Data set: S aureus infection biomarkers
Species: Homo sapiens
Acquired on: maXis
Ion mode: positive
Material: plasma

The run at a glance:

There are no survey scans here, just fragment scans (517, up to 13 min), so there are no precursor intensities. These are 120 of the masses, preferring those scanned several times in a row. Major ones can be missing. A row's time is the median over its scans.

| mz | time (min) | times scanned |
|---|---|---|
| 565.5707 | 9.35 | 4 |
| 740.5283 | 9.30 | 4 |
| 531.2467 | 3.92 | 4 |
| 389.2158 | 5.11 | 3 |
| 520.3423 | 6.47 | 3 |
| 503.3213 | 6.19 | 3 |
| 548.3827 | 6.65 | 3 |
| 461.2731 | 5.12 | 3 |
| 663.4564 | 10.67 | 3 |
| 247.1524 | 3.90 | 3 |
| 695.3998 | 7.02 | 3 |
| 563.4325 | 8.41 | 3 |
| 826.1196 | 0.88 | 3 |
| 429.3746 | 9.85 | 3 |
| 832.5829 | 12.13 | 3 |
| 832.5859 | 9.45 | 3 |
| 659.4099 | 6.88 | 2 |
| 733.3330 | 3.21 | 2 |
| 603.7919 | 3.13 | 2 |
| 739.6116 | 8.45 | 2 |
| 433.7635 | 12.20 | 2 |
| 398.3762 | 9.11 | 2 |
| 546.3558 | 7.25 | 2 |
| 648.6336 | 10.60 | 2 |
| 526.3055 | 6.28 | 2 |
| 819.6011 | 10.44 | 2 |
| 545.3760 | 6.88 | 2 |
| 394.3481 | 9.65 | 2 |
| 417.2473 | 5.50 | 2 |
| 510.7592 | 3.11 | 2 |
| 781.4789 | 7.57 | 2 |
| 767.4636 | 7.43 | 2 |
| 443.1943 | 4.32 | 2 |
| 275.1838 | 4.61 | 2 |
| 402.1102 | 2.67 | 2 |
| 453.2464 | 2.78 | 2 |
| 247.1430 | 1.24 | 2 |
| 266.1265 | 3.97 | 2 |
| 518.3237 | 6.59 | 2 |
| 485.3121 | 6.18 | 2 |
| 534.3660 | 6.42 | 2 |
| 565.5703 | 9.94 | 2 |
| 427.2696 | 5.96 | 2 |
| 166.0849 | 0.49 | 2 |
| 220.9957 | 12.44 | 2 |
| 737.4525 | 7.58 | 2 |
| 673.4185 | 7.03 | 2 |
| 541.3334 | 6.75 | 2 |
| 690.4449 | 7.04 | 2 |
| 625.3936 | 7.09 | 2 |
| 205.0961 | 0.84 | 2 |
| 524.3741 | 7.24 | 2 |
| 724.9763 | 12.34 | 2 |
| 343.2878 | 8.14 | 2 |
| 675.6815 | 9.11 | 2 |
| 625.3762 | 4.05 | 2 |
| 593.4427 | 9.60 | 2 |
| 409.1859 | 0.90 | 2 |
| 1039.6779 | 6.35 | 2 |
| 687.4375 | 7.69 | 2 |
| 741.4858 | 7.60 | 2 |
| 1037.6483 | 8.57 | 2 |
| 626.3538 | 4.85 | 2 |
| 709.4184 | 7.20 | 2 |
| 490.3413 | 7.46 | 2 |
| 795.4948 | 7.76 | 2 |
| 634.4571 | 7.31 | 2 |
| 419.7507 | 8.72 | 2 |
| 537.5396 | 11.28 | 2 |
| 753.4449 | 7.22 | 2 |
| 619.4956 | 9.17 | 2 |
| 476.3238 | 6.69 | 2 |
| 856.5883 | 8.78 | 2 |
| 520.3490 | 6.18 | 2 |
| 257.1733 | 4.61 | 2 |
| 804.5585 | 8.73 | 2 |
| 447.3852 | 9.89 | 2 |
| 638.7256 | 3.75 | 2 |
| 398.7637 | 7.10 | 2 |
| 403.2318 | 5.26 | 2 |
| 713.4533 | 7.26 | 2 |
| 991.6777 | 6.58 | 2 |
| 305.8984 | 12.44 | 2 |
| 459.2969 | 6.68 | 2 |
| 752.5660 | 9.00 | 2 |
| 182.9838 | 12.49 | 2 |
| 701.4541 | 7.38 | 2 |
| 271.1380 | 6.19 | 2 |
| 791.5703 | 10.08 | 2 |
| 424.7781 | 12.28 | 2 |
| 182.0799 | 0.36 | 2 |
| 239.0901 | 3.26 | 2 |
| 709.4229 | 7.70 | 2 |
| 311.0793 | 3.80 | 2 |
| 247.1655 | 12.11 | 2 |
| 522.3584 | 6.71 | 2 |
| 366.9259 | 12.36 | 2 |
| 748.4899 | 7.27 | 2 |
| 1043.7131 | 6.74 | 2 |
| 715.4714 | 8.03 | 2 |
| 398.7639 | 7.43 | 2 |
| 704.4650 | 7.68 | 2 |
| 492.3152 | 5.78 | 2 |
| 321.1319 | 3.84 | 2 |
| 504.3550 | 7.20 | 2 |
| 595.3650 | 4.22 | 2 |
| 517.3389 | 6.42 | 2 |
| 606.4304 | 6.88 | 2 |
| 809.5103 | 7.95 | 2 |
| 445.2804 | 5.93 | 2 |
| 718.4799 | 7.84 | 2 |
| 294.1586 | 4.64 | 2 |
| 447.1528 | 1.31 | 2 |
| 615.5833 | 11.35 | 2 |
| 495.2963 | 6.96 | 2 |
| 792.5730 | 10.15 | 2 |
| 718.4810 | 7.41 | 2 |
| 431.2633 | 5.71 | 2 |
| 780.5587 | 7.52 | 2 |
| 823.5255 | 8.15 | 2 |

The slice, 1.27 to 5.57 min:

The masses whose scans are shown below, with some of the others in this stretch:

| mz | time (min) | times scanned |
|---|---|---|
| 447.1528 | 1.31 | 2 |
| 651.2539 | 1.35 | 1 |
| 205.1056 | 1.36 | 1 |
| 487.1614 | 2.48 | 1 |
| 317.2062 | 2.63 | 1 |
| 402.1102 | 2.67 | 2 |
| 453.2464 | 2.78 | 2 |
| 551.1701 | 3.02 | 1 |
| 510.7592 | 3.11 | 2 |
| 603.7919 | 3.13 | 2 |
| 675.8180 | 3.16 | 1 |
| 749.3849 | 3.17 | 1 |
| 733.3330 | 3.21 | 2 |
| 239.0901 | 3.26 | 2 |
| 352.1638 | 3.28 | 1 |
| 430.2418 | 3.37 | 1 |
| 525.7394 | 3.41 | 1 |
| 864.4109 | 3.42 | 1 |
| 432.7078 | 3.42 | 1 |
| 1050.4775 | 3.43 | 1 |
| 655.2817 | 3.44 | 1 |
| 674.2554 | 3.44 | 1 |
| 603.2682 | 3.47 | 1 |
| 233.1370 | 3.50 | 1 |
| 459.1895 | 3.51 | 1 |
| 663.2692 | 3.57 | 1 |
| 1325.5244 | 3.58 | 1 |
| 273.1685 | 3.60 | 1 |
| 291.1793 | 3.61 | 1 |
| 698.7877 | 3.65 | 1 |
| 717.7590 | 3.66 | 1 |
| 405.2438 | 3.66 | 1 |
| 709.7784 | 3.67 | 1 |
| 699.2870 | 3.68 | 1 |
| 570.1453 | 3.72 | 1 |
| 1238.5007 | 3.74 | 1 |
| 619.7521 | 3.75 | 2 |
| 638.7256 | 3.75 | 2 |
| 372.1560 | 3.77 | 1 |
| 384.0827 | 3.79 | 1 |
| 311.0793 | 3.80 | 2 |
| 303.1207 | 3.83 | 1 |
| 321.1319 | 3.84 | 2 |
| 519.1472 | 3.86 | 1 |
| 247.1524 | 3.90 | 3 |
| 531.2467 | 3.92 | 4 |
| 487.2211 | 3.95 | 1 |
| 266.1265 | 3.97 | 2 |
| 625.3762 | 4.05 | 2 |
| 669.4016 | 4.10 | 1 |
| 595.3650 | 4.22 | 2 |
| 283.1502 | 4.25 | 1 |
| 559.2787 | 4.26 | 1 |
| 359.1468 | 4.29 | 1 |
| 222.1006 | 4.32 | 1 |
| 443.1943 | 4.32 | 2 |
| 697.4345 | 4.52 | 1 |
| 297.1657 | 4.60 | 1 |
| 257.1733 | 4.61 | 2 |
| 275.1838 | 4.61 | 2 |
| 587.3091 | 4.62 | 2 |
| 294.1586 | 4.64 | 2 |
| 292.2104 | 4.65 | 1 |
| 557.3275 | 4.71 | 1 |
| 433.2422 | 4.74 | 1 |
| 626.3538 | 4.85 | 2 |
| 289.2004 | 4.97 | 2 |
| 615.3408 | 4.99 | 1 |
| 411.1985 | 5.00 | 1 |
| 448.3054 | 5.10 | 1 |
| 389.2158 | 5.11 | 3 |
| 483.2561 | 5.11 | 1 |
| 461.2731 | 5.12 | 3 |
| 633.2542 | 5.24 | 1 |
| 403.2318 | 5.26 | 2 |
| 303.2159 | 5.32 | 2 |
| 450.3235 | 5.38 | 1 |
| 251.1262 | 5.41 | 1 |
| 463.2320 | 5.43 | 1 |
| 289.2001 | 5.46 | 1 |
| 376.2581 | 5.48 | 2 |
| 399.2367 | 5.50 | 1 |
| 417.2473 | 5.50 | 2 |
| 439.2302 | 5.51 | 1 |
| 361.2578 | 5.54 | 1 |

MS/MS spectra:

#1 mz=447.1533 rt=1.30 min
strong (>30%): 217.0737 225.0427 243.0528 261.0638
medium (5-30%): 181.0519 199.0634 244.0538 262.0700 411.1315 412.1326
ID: Likely metal adduct ion. (p = 0.55)

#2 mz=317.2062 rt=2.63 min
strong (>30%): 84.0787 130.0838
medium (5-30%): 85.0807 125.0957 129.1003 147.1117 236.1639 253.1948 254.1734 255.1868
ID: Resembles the [M+H]+ spectrum of Lys-C8:0 (CCCCCCCC(=O)NC(CCCCN)C(=O)O, m/z 273.2173); the precursor differs by +CO2. Likely C15H28N2O5, observed as [M+H]+. Suggests a carboxyl group added. The link is tentative.
Peak formulas, by exact mass:
- 84.0787 C5H10N+
- 129.1003 C6H13N2O+
- 130.0838 C6H12NO2+
- 147.1117 C6H15N2O2+
- 254.1734 C14H24NO3+ (CH5NO2 lost)

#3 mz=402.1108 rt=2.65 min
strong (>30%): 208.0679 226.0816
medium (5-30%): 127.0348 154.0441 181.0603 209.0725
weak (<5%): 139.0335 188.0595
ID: C16H18F2N3O7+; most likely C16H17F2N3O7 as [M+H]+. No structure assigned. (p = 0.95). Class: Organooxygen compounds.
Possible structures for C16H17F2N3O7 [M+H]+ (probability):
- O=C(O)C1OC(OC(Cn2cncn2)c2ccc(F)cc2F)C(O)C(O)C1O (in silico), p=0.22
- something else, p=0.78
Peak formulas, by exact mass:
- 208.0679 C10H8F2N3+

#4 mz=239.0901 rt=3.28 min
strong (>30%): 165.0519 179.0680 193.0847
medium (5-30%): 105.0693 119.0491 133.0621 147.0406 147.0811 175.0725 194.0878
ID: C12H15O5+; most likely C12H14O5 as [M+H]+. No structure assigned. (p = 0.76).
Possible structures for C12H14O5 [M+H]+ (probability):
- 3-carboxy-4-methyl-5-propylene-2-furanpropanoic acid, CC=Cc1oc(CCC(=O)O)c(C(=O)O)c1C, p=0.40
- 3,4-dimethyl-5-carboxyethyl-2-furanacrylic acid, Cc1c(C=CC(=O)O)oc(CCC(=O)O)c1C, p=0.05
- something else, p=0.55
Peak formulas, by exact mass:
- 105.0693 C8H9+
- 119.0491 C8H7O+
- 147.0811 C10H11O+ (C2H4O4 lost)
- 175.0725 C11H11O2+ (CH2O2 + H2O lost)
- 179.0680 C10H11O3+ (C2H4O2 lost)
- 193.0847 C11H13O3+ (CH2O2 lost)

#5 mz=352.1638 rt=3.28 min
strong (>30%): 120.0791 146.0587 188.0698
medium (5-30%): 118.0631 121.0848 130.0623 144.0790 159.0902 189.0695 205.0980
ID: [M+H]+ of C20H21N3O3. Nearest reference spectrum H-phe-trp-oh, NC(Cc1ccccc1)C(=O)NC(Cc1c[nH]c2ccccc12)C(=O)O; the fit is partial, so an isomer is as likely.
Peak formulas, by exact mass:
- 120.0791 C8H10N+
- 146.0587 C9H8NO+
- 159.0902 C10H11N2+
- 188.0698 C11H10NO2+

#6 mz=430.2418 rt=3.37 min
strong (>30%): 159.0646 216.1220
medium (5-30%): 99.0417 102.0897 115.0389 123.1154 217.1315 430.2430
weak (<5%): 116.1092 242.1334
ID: Likely COC(=O)CCC(=O)OCCN1C(C)(C)CC(OC(=O)CCC(=O)OC)CC1(C)C (C21H35NO8, [M+H]+). (p = 0.77).
Possible structures for C21H35NO8 [M+H]+ (probability):
- COC(=O)CCC(=O)OCCN1C(C)(C)CC(OC(=O)CCC(=O)OC)CC1(C)C, p=0.77
- something else, p=0.23
Peak formulas, by exact mass:
- 99.0417 C5H7O2+
- 102.0897 C5H12NO+
- 115.0389 C5H7O3+ (*C(=O)CCC(=O)OC)
- 123.1154 C9H15+
- 159.0646 C7H11O4+ (*CCOC(=O)CCC(=O)OC)
- 216.1220 C10H18NO4+
- 430.2430 C21H36NO8+ (precursor)

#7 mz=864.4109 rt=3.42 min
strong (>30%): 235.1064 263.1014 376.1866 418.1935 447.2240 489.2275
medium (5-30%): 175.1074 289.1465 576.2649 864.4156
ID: Best ion formula, uncertain: C38H58N9O14+. (p = 0.69).
Possible structures for C38H57N9O14 [M+H]+ (probability):
- CC(C)CC(NC(=O)C(Cc1ccccc1)NC(=O)C(N)CC(=O)O)C(=O)NC(C)C(=O)NC(CCC(=O)O)C(=O)NCC(=O)NCC(=O)NCC(=O)NC(C(=O)O)C(C)C (in silico), p=0.15
- something else, p=0.85
Peak formulas, by exact mass:
- 175.1074 C7H15N2O3+
- 864.4156 C38H58N9O14+ (precursor)

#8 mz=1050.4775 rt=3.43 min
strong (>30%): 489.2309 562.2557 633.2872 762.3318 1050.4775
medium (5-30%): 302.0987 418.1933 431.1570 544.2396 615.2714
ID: Best ion formula, uncertain: C45H68N11O18+. (p = 0.69)

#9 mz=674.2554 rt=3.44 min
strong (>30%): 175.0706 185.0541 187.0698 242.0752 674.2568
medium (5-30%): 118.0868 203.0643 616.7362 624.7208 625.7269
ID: Small ions: 118.0868 C5H12NO2+. No confident formula. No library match.

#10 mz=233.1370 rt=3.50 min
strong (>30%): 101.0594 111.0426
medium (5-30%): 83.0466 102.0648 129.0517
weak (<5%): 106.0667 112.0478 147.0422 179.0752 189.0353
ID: Tentative formulas, best first: C11H21O5+, score 0.11. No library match.

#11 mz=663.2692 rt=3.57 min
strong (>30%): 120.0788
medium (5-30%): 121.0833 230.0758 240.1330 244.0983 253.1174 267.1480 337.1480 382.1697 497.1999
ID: No confident formula. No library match.

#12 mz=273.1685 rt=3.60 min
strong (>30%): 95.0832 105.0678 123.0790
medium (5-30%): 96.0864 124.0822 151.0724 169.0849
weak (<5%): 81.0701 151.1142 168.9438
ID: Best ion formula, uncertain: C14H25O5+. (p = 0.62).
Peak formulas, by exact mass:
- 95.0832 C7H11+
- 105.0678 C8H9+
- 123.0790 C8H11O+
- 169.0849 C9H13O3+

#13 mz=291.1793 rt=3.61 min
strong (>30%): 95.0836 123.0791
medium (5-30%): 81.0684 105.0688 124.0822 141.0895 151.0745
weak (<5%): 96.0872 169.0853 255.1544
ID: Tentative formulas, best first: C14H27O6+, score 0.45. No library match.

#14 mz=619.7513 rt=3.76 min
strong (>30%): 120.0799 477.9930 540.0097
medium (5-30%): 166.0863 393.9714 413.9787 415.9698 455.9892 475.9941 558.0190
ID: Likely inorganic or metal-containing ion. (p = 0.80)

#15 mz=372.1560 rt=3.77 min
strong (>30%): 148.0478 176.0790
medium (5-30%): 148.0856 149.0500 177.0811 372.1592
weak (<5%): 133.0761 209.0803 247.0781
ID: Putatively Trazodone (C19H22ClN5O, [M+H]+): C1CN(CCCn2nc3ccccn3c2=O)CCN1c1cccc(Cl)c1.
Peak formulas, by exact mass:
- 148.0856 C8H10N3+
- 176.0790 C9H10N3O+ (*CCCn1nc2ccccn2c1=O)
- 209.0803 C12H9N4+
- 372.1592 C19H23ClN5O+ (precursor)

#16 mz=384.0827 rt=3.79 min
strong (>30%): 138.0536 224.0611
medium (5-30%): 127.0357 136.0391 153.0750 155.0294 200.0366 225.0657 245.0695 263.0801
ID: [M+H]+ of C16H15F2N3O4S. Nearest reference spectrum Pantoprazole, COc1ccnc(CS(=O)c2nc3cc(OC(F)F)ccc3[nH]2)c1OC; the fit is partial, so an isomer is as likely.

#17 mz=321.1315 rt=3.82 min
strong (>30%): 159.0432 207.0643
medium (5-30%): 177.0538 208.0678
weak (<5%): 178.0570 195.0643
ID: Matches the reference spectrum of mycophenolic acid. Formula C17H20O6, ion [M+H]+, structure COc1c(C)c2c(c(O)c1CC=C(C)CCC(=O)O)C(=O)OC2.
Peak formulas, by exact mass:
- 159.0432 C10H7O2+
- 177.0538 C10H9O3+
- 195.0643 C10H11O4+ (*c1c(O)c2c(c(C)c1OC)COC2=O)
- 207.0643 C11H11O4+ (*Cc1c(O)c2c(c(C)c1OC)COC2=O)

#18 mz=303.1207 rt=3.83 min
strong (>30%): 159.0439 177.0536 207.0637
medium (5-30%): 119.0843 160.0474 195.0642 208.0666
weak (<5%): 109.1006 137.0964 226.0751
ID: Elutes with scan 17, and together they fit one molecule, C17H20O6, as [M+H]+ there and [M+H-H2O]+ here. Tentatively mycophenolic acid, COc1c(C)c2c(c(O)c1CC=C(C)CCC(=O)O)C(=O)OC2 (C17H20O6, [M+H-H2O]+). (p = 0.54). Class: Isocoumarans.
Possible structures for C17H20O6 [M+H-H2O]+ (probability):
- mycophenolic acid, COc1c(C)c2c(c(O)c1CC=C(C)CCC(=O)O)C(=O)OC2, p=0.54
- COc1c(C)c2c(c(O)c1CC=C(C)CCC(=O)O)CC(=O)O2, p=0.03
- something else, p=0.43
Peak formulas, by exact mass:
- 119.0843 C9H11+
- 137.0964 C9H13O+
- 159.0439 C10H7O2+
- 177.0536 C10H9O3+
- 195.0642 C10H11O4+
- 207.0637 C11H11O4+ (C6H8O lost)

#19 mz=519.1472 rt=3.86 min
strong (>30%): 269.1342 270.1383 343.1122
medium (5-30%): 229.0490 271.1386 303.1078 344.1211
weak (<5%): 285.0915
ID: [M+Na]+ of C23H28O12; a weak lead is mycophenolic acid acyl glucuronide, COc1c(C)c2c(c(O)c1CC=C(C)CCC(=O)OC1OC(C(=O)O)C(O)C(O)C1O)C(=O)OC2 or something close to it. (p = 0.69). Class: Organooxygen compounds. A better scan would help confirm this.
Peak formulas, by exact mass:
- 229.0490 C13H9O4+
- 303.1078 C13H19O8+
- 343.1122 C17H20NaO6+

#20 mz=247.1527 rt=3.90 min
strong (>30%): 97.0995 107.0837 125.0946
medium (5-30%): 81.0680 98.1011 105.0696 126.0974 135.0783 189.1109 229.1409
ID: Tentatively 9-(3-hydroxypropoxy)-9-oxononanoic acid, O=C(O)CCCCCCCC(=O)OCCCO (C12H22O5, [M+H]+). (p = 0.63).
Possible structures for C12H22O5 [M+H]+ (probability):
- 9-(3-hydroxypropoxy)-9-oxononanoic acid, O=C(O)CCCCCCCC(=O)OCCCO, p=0.63
- 9-(2-hydroxypropoxy)-9-oxononanoic acid, CC(O)COC(=O)CCCCCCCC(=O)O, p=0.07
- something else, p=0.30
Peak formulas, by exact mass:
- 81.0680 C6H9+
- 97.0995 C7H13+
- 105.0696 C8H9+
- 107.0837 C8H11+
- 125.0946 C8H13O+
- 135.0783 C9H11O+
- 189.1109 C9H17O4+ (C3H6O lost)
- 229.1409 C12H21O4+ (H2O lost)

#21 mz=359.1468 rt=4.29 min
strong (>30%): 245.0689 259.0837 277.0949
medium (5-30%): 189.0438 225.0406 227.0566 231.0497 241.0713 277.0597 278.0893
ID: Tentative formulas, best first: C15H23N2O8+, score 0.15. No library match.

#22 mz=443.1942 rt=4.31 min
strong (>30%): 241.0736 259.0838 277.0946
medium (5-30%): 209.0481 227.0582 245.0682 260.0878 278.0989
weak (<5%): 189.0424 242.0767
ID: Tentative formulas, best first: C22H27N4O6+, score 0.19. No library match.

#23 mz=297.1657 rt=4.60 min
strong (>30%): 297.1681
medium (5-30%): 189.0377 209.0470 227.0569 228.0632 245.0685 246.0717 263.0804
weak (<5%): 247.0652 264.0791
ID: The ion is C14H26NaO5+. Another ion of the same compound would help confirm this.

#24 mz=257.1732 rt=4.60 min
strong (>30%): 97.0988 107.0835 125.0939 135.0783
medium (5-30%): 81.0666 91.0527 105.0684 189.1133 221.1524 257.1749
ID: The ion is C14H25O4+. (p = 0.99).
Possible structures for C14H24O4 [M+H]+ (probability):
- 1,7-dioxacyclohexadecane-8,16-dione, O=C1CCCCCCCC(=O)OCCCCCO1, p=0.26
- 3,3-dimethyl-1,5-dioxacyclotetradecane-6,14-dione, CC1(C)COC(=O)CCCCCCCC(=O)OC1, p=0.23
- something else, p=0.51
Peak formulas, by exact mass:
- 91.0527 C7H7+
- 105.0684 C8H9+
- 107.0835 C8H11+
- 125.0939 C8H13O+
- 135.0783 C9H11O+
- 189.1133 C9H17O4+ (C5H8 lost)
- 221.1524 C14H21O2+ (2 H2O lost)
- 257.1749 C14H25O4+ (precursor)

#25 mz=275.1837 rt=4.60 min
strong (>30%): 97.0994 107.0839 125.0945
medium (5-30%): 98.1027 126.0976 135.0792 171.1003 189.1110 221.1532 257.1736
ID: C14H27O5+; most likely C14H26O5 as [M+H]+. No structure assigned. (p = 0.96). Class: Hydroxy acids and derivatives.
Peak formulas, by exact mass:
- 97.0994 C7H13+
- 107.0839 C8H11+
- 125.0945 C8H13O+
- 135.0792 C9H11O+
- 171.1003 C9H15O3+
- 189.1110 C9H17O4+ (C5H10O lost)
- 221.1532 C14H21O2+ (3 H2O lost)
- 257.1736 C14H25O4+ (H2O lost)

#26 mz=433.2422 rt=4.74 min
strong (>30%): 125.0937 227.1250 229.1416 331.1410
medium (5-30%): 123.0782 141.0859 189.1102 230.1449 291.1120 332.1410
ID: No confident formula. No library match.

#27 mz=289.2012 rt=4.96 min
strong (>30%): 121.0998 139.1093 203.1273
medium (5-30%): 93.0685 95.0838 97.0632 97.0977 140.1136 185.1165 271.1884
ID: Tentatively neopentyl glycol sebacate, CC(C)(CO)COC(=O)CCCCCCCCC(=O)O (C15H28O5, [M+H]+). (p = 0.56).
Possible structures for C15H28O5 [M+H]+ (probability):
- neopentyl glycol sebacate, CC(C)(CO)COC(=O)CCCCCCCCC(=O)O, p=0.56
- something else, p=0.44
Peak formulas, by exact mass:
- 93.0685 C7H9+
- 95.0838 C7H11+
- 97.0632 C6H9O+
- 121.0998 C9H13+
- 139.1093 C9H15O+
- 185.1165 C10H17O3+
- 203.1273 C10H19O4+ (C5H10O lost)
- 271.1884 C15H27O4+ (H2O lost)

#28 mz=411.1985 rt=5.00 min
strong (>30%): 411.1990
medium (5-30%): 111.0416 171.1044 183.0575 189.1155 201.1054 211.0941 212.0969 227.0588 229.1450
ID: The ion is C19H32NaO8+. A better scan would help confirm this.

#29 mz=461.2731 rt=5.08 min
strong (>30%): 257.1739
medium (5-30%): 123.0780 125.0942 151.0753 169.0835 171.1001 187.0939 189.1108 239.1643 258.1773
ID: C23H41O9+; most likely C23H40O9 as [M+H]+. No structure assigned. A better scan would help confirm this. (p = 0.82).
Peak formulas, by exact mass:
- 123.0780 C8H11O+
- 125.0942 C8H13O+
- 151.0753 C9H11O2+
- 169.0835 C9H13O3+
- 171.1001 C9H15O3+
- 187.0939 C9H15O4+
- 189.1108 C9H17O4+
- 239.1643 C14H23O3+
- 257.1739 C14H25O4+

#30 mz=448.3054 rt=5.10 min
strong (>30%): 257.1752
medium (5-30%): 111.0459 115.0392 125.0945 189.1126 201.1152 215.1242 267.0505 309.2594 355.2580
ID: C26H42NO5+; most likely C26H41NO5 as [M+H]+. No structure assigned. A better scan would help confirm this. (p = 0.88).
Possible structures for C26H41NO5 [M+H]+ (probability):
- CC(CCC(=O)NCC(=O)O)C1CCC2C3CCC4CC(O)CCC4(C)C3CC(=O)C12C (in silico), p=0.11
- something else, p=0.89
Peak formulas, by exact mass:
- 115.0392 C5H7O3+
- 125.0945 C8H13O+
- 189.1126 C9H17O4+
- 257.1752 C14H25O4+
- 309.2594 C23H33+
- 355.2580 C24H35O2+ (C2H7NO3 lost)

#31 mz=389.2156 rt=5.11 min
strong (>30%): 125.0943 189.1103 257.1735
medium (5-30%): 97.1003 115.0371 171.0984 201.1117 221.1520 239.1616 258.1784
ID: C19H33O8+; most likely C19H32O8 as [M+H]+. No structure assigned. (p = 0.96).
Possible structures for C19H32O8 [M+H]+ (probability):
- CC(C)(COC(=O)CCCCCCCC(=O)O)COC(=O)CCCC(=O)O (in silico), p=0.17
- something else, p=0.83
Peak formulas, by exact mass:
- 97.1003 C7H13+
- 115.0371 C5H7O3+
- 125.0943 C8H13O+
- 189.1103 C9H17O4+
- 201.1117 C10H17O4+
- 221.1520 C14H21O2+
- 239.1616 C14H23O3+
- 257.1735 C14H25O4+

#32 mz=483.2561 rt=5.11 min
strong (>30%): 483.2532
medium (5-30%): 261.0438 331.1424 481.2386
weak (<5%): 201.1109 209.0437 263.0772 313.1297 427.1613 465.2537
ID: Comes out with scan 29, and the two masses fit one molecule, C23H40O9, as [M+H]+ there and [M+Na]+ here. The ion is then C23H40NaO9+.

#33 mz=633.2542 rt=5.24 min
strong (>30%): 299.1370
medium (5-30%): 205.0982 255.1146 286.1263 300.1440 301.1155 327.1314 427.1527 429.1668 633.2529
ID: Best ion formula, uncertain: C33H37N4O9+. (p = 0.66).
Peak formulas, by exact mass:
- 300.1440 C14H22NO6+
- 633.2529 C33H37N4O9+ (precursor)

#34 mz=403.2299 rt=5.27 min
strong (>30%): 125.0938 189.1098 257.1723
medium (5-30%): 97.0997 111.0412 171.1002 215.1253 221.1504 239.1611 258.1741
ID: C20H35O8+; most likely C20H34O8 as [M+H]+. No structure assigned. (p = 0.97).
Possible structures for C20H34O8 [M+H]+ (probability):
- CC(C)(COC(=O)CCCCCCCC(=O)O)COC(=O)CCCCC(=O)O (in silico), p=0.18
- something else, p=0.82
Peak formulas, by exact mass:
- 97.0997 C7H13+
- 125.0938 C8H13O+
- 171.1002 C9H15O3+
- 189.1098 C9H17O4+
- 215.1253 C11H19O4+
- 221.1504 C14H21O2+
- 239.1611 C14H23O3+
- 257.1723 C14H25O4+

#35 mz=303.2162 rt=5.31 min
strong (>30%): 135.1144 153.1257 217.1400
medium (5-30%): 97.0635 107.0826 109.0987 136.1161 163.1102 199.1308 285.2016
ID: C16H31O5+; most likely C16H30O5 as [M+H]+. No structure assigned. (p = 0.98).
Possible structures for C16H30O5 [M+H]+ (probability):
- CC(C)(CO)COC(=O)CCCCCCCCCC(=O)O (in silico), p=0.17
- something else, p=0.83
Peak formulas, by exact mass:
- 97.0635 C6H9O+
- 135.1144 C10H15+
- 153.1257 C10H17O+
- 163.1102 C11H15O+
- 199.1308 C11H19O3+
- 217.1400 C11H21O4+ (C5H10O lost)
- 285.2016 C16H29O4+ (H2O lost)

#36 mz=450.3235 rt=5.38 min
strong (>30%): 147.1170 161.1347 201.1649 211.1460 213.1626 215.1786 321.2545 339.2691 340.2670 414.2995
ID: [M+H]+, C26H43NO5, CC(CCC(=O)NCC(=O)O)C1CCC2C3CCC4CC(O)CCC4(C)C3CC(O)C12C, glycodeoxycholic acid [level 2].
Peak formulas, by exact mass:
- 147.1170 C11H15+
- 201.1649 C15H21+
- 211.1460 C16H19+
- 213.1626 C16H21+
- 215.1786 C16H23+
- 321.2545 C24H33+
- 339.2691 C24H35O+
- 414.2995 C26H40NO3+ (2 H2O lost)

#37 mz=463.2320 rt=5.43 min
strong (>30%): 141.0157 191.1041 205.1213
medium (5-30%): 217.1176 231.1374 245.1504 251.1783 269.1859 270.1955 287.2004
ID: The ion is C25H35O8+. A better scan would help confirm this. (p = 0.95).
Peak formulas, by exact mass:
- 141.0157 C6H5O4+
- 191.1041 C12H15O2+
- 205.1213 C13H17O2+
- 231.1374 C15H19O2+
- 245.1504 C16H21O2+
- 251.1783 C19H23+
- 269.1859 C19H25O+
- 287.2004 C19H27O2+

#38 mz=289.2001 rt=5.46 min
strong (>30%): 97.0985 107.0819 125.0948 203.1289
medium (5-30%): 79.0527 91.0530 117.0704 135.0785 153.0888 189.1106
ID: C15H29O5+; most likely C15H28O5 as [M+H]+. No structure assigned. (p = 0.94).
Possible structures for C15H28O5 [M+H]+ (probability):
- COC(=O)CCCCCCCC(=O)OCC(C)(C)CO (in silico), p=0.11
- something else, p=0.89
Peak formulas, by exact mass:
- 79.0527 C6H7+
- 91.0530 C7H7+
- 117.0704 C9H9+
- 125.0948 C8H13O+
- 135.0785 C9H11O+
- 153.0888 C9H13O2+
- 189.1106 C9H17O4+
- 203.1289 C10H19O4+ (C5H10O lost)

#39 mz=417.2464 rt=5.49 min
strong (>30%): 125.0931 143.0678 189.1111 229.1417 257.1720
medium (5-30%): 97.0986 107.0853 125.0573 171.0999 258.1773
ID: C21H37O8+; most likely C21H36O8 as [M+H]+. No structure assigned. (p = 0.95).
Possible structures for C21H36O8 [M+H]+ (probability):
- CC(C)(COC(=O)CCCCCCCC(=O)O)COC(=O)CCCCCC(=O)O (in silico), p=0.18
- something else, p=0.82
Peak formulas, by exact mass:
- 107.0853 C8H11+
- 125.0573 C7H9O2+
- 143.0678 C7H11O3+
- 171.0999 C9H15O3+
- 189.1111 C9H17O4+
- 229.1417 C12H21O4+
- 257.1720 C14H25O4+

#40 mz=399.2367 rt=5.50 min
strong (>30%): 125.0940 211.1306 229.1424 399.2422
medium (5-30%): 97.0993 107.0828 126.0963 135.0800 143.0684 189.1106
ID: Comes out with scan 39, and the two masses fit one molecule, C21H36O8, as [M+H]+ there and [M+H-H2O]+ here. So this ion is probably C21H35O7+.
Peak formulas, by exact mass:
- 97.0993 C7H13+
- 125.0940 C8H13O+
- 135.0800 C9H11O+
- 143.0684 C7H11O3+
- 189.1106 C9H17O4+
- 211.1306 C12H19O3+
- 229.1424 C12H21O4+

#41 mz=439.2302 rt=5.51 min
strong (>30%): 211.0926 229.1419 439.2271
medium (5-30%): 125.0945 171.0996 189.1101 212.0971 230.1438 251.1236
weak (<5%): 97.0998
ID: Comes out with scan 39, and together they fit one molecule, C21H36O8, as [M+H]+ there and [M+Na]+ here. That would make the ion C21H36NaO8+.
Possible structures for C21H36O8 [M+Na]+ (probability):
- 9-[2-(8-carboxyoctanoyloxy)propoxy]-9-oxononanoic acid, CC(COC(=O)CCCCCCCC(=O)O)OC(=O)CCCCCCCC(=O)O, p=0.50
- O=C(O)CCCCCCCC(=O)OCCCOC(=O)CCCCCCCC(=O)O (in silico), p=0.03
- something else, p=0.47
Peak formulas, by exact mass:
- 97.0998 C7H13+
- 189.1101 C9H17O4+
- 211.0926 C9H16NaO4+
- 251.1236 C12H20NaO4+
- 439.2271 C21H36NaO8+ (precursor)

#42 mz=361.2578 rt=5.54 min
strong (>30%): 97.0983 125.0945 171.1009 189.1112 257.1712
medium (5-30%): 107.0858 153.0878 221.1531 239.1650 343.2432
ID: C19H37O6+; most likely C19H36O6 as [M+H]+. No structure assigned. (p = 0.94).
Possible structures for C19H36O6 [M+H]+ (probability):
- CC(C)(CO)COC(=O)CCCCCCCC(=O)OCC(C)(C)CO (in silico), p=0.08
- bis(5-hydroxypentyl) nonanedioate, O=C(CCCCCCCC(=O)OCCCCCO)OCCCCCO, p=0.07
- something else, p=0.85
Peak formulas, by exact mass:
- 107.0858 C8H11+
- 125.0945 C8H13O+
- 171.1009 C9H15O3+
- 189.1112 C9H17O4+
- 257.1712 C14H25O4+
- 343.2432 C19H35O5+ (H2O lost)

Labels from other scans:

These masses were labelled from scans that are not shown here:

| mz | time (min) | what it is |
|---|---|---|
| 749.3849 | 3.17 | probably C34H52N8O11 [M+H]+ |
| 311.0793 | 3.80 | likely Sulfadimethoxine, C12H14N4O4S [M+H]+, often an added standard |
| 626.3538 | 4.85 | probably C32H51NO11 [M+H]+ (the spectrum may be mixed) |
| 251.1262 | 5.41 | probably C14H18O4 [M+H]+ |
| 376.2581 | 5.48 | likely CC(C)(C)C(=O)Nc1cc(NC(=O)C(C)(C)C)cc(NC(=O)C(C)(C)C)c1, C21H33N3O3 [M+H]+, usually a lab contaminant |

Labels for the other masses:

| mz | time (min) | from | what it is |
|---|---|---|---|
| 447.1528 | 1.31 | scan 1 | probably a metal adduct ion |
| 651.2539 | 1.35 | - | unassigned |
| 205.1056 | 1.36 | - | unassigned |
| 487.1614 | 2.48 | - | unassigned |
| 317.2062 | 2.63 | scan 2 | probably C15H28N2O5 [M+H]+ |
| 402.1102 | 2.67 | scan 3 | probably C16H17F2N3O7 [M+H]+ |
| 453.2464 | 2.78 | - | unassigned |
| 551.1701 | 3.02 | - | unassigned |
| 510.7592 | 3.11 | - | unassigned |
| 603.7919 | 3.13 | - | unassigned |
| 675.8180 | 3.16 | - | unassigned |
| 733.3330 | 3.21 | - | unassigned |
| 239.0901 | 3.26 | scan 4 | probably C12H14O5 [M+H]+ |
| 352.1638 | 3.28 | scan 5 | tentatively H-phe-trp-oh or an isomer, C20H21N3O3 [M+H]+ |
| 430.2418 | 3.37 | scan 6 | likely COC(=O)CCC(=O)OCCN1C(C)(C)CC(OC(=O)CCC(=O)OC)CC1(C)C, C21H35NO8 [M+H]+, usually a lab contaminant |
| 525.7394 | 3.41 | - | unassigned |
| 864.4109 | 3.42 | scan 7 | tentatively C38H58N9O14+ |
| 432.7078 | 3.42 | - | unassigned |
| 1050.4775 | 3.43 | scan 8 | tentatively C45H68N11O18+ |
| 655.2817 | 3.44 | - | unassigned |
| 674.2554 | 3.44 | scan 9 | unassigned |
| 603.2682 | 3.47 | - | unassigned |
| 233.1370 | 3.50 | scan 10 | unassigned |
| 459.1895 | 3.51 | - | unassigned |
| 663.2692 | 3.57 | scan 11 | unassigned |
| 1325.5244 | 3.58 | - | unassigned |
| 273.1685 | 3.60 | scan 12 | tentatively C14H25O5+ |
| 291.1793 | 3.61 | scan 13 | unassigned |
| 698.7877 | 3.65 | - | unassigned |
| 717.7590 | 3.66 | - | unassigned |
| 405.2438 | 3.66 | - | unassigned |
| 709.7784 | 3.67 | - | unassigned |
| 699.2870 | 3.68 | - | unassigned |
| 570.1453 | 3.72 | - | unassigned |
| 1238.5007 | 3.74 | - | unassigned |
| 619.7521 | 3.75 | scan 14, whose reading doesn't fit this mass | unassigned |
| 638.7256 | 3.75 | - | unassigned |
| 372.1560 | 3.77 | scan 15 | putatively Trazodone, C19H22ClN5O [M+H]+ |
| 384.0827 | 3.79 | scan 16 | tentatively Pantoprazole or an isomer, C16H15F2N3O4S [M+H]+ |
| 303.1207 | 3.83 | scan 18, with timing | probably [M+H-H2O]+ of the molecule that gives 321.1319 (putatively mycophenolic acid) |
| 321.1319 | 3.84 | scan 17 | putatively mycophenolic acid, C17H20O6 [M+H]+ |
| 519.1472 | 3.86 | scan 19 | tentatively mycophenolic acid acyl glucuronide or an isomer, C23H28O12 [M+Na]+ |
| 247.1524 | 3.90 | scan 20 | tentatively 9-(3-hydroxypropoxy)-9-oxononanoic acid, C12H22O5 [M+H]+, usually a lab contaminant |
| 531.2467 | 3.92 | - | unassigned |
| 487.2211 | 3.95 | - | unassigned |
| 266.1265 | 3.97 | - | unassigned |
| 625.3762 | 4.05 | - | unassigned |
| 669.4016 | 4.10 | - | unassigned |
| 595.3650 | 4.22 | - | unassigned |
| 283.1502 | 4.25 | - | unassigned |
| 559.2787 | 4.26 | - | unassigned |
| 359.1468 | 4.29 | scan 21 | unassigned |
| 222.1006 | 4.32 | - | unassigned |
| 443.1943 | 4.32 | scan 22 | unassigned |
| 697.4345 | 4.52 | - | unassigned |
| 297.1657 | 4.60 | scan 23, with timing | probably [M+Na]+ of the molecule that gives 275.1838 (C14H26O5) |
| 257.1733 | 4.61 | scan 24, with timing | probably [M+H-H2O]+ of the molecule that gives 275.1838 (C14H26O5) |
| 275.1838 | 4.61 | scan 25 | probably C14H26O5 [M+H]+ |
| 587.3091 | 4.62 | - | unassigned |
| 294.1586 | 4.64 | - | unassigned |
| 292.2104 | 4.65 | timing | probably [M+NH4]+ of the molecule that gives 275.1838 (C14H26O5) |
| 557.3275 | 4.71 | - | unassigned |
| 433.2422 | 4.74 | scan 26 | unassigned |
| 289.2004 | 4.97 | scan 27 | tentatively neopentyl glycol sebacate, C15H28O5 [M+H]+, usually a lab contaminant |
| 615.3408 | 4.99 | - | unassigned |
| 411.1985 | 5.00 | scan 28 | probably C19H32NaO8+ |
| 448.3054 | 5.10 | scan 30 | probably C26H41NO5 [M+H]+ |
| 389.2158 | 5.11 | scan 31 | probably C19H32O8 [M+H]+ |
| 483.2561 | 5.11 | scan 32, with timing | probably [M+Na]+ of the molecule that gives 461.2731 (C23H40O9) |
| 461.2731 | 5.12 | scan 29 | probably C23H40O9 [M+H]+ |
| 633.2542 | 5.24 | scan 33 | tentatively C33H37N4O9+ |
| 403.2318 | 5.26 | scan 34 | probably C20H34O8 [M+H]+ |
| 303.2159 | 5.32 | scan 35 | probably C16H30O5 [M+H]+ |
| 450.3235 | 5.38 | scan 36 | putatively glycodeoxycholic acid, C26H43NO5 [M+H]+ |
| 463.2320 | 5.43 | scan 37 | probably C25H35O8+ |
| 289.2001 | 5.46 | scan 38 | probably C15H28O5 [M+H]+ |
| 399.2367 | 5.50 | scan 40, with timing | probably [M+H-H2O]+ of the molecule that gives 417.2473 (C21H36O8) |
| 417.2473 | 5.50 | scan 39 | probably C21H36O8 [M+H]+ |
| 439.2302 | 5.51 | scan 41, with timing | probably [M+Na]+ of the molecule that gives 417.2473 (C21H36O8) |
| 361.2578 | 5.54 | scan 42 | probably C19H36O6 [M+H]+ |

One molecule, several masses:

- At 3.84 min, 2 masses probably come from one molecule, putatively mycophenolic acid (C17H20O6): 321.1319 [M+H]+ and 303.1207 [M+H-H2O]+.
- At 4.61 min, 4 masses probably come from one molecule, C14H26O5: 275.1838 [M+H]+, 297.1657 [M+Na]+, 292.2104 [M+NH4]+ and 257.1733 [M+H-H2O]+.
- At 5.12 min, 2 masses probably come from one molecule, C23H40O9: 461.2731 [M+H]+ and 483.2561 [M+Na]+.
- At 5.50 min, 3 masses probably come from one molecule, C21H36O8: 417.2473 [M+H]+, 439.2302 [M+Na]+ and 399.2367 [M+H-H2O]+.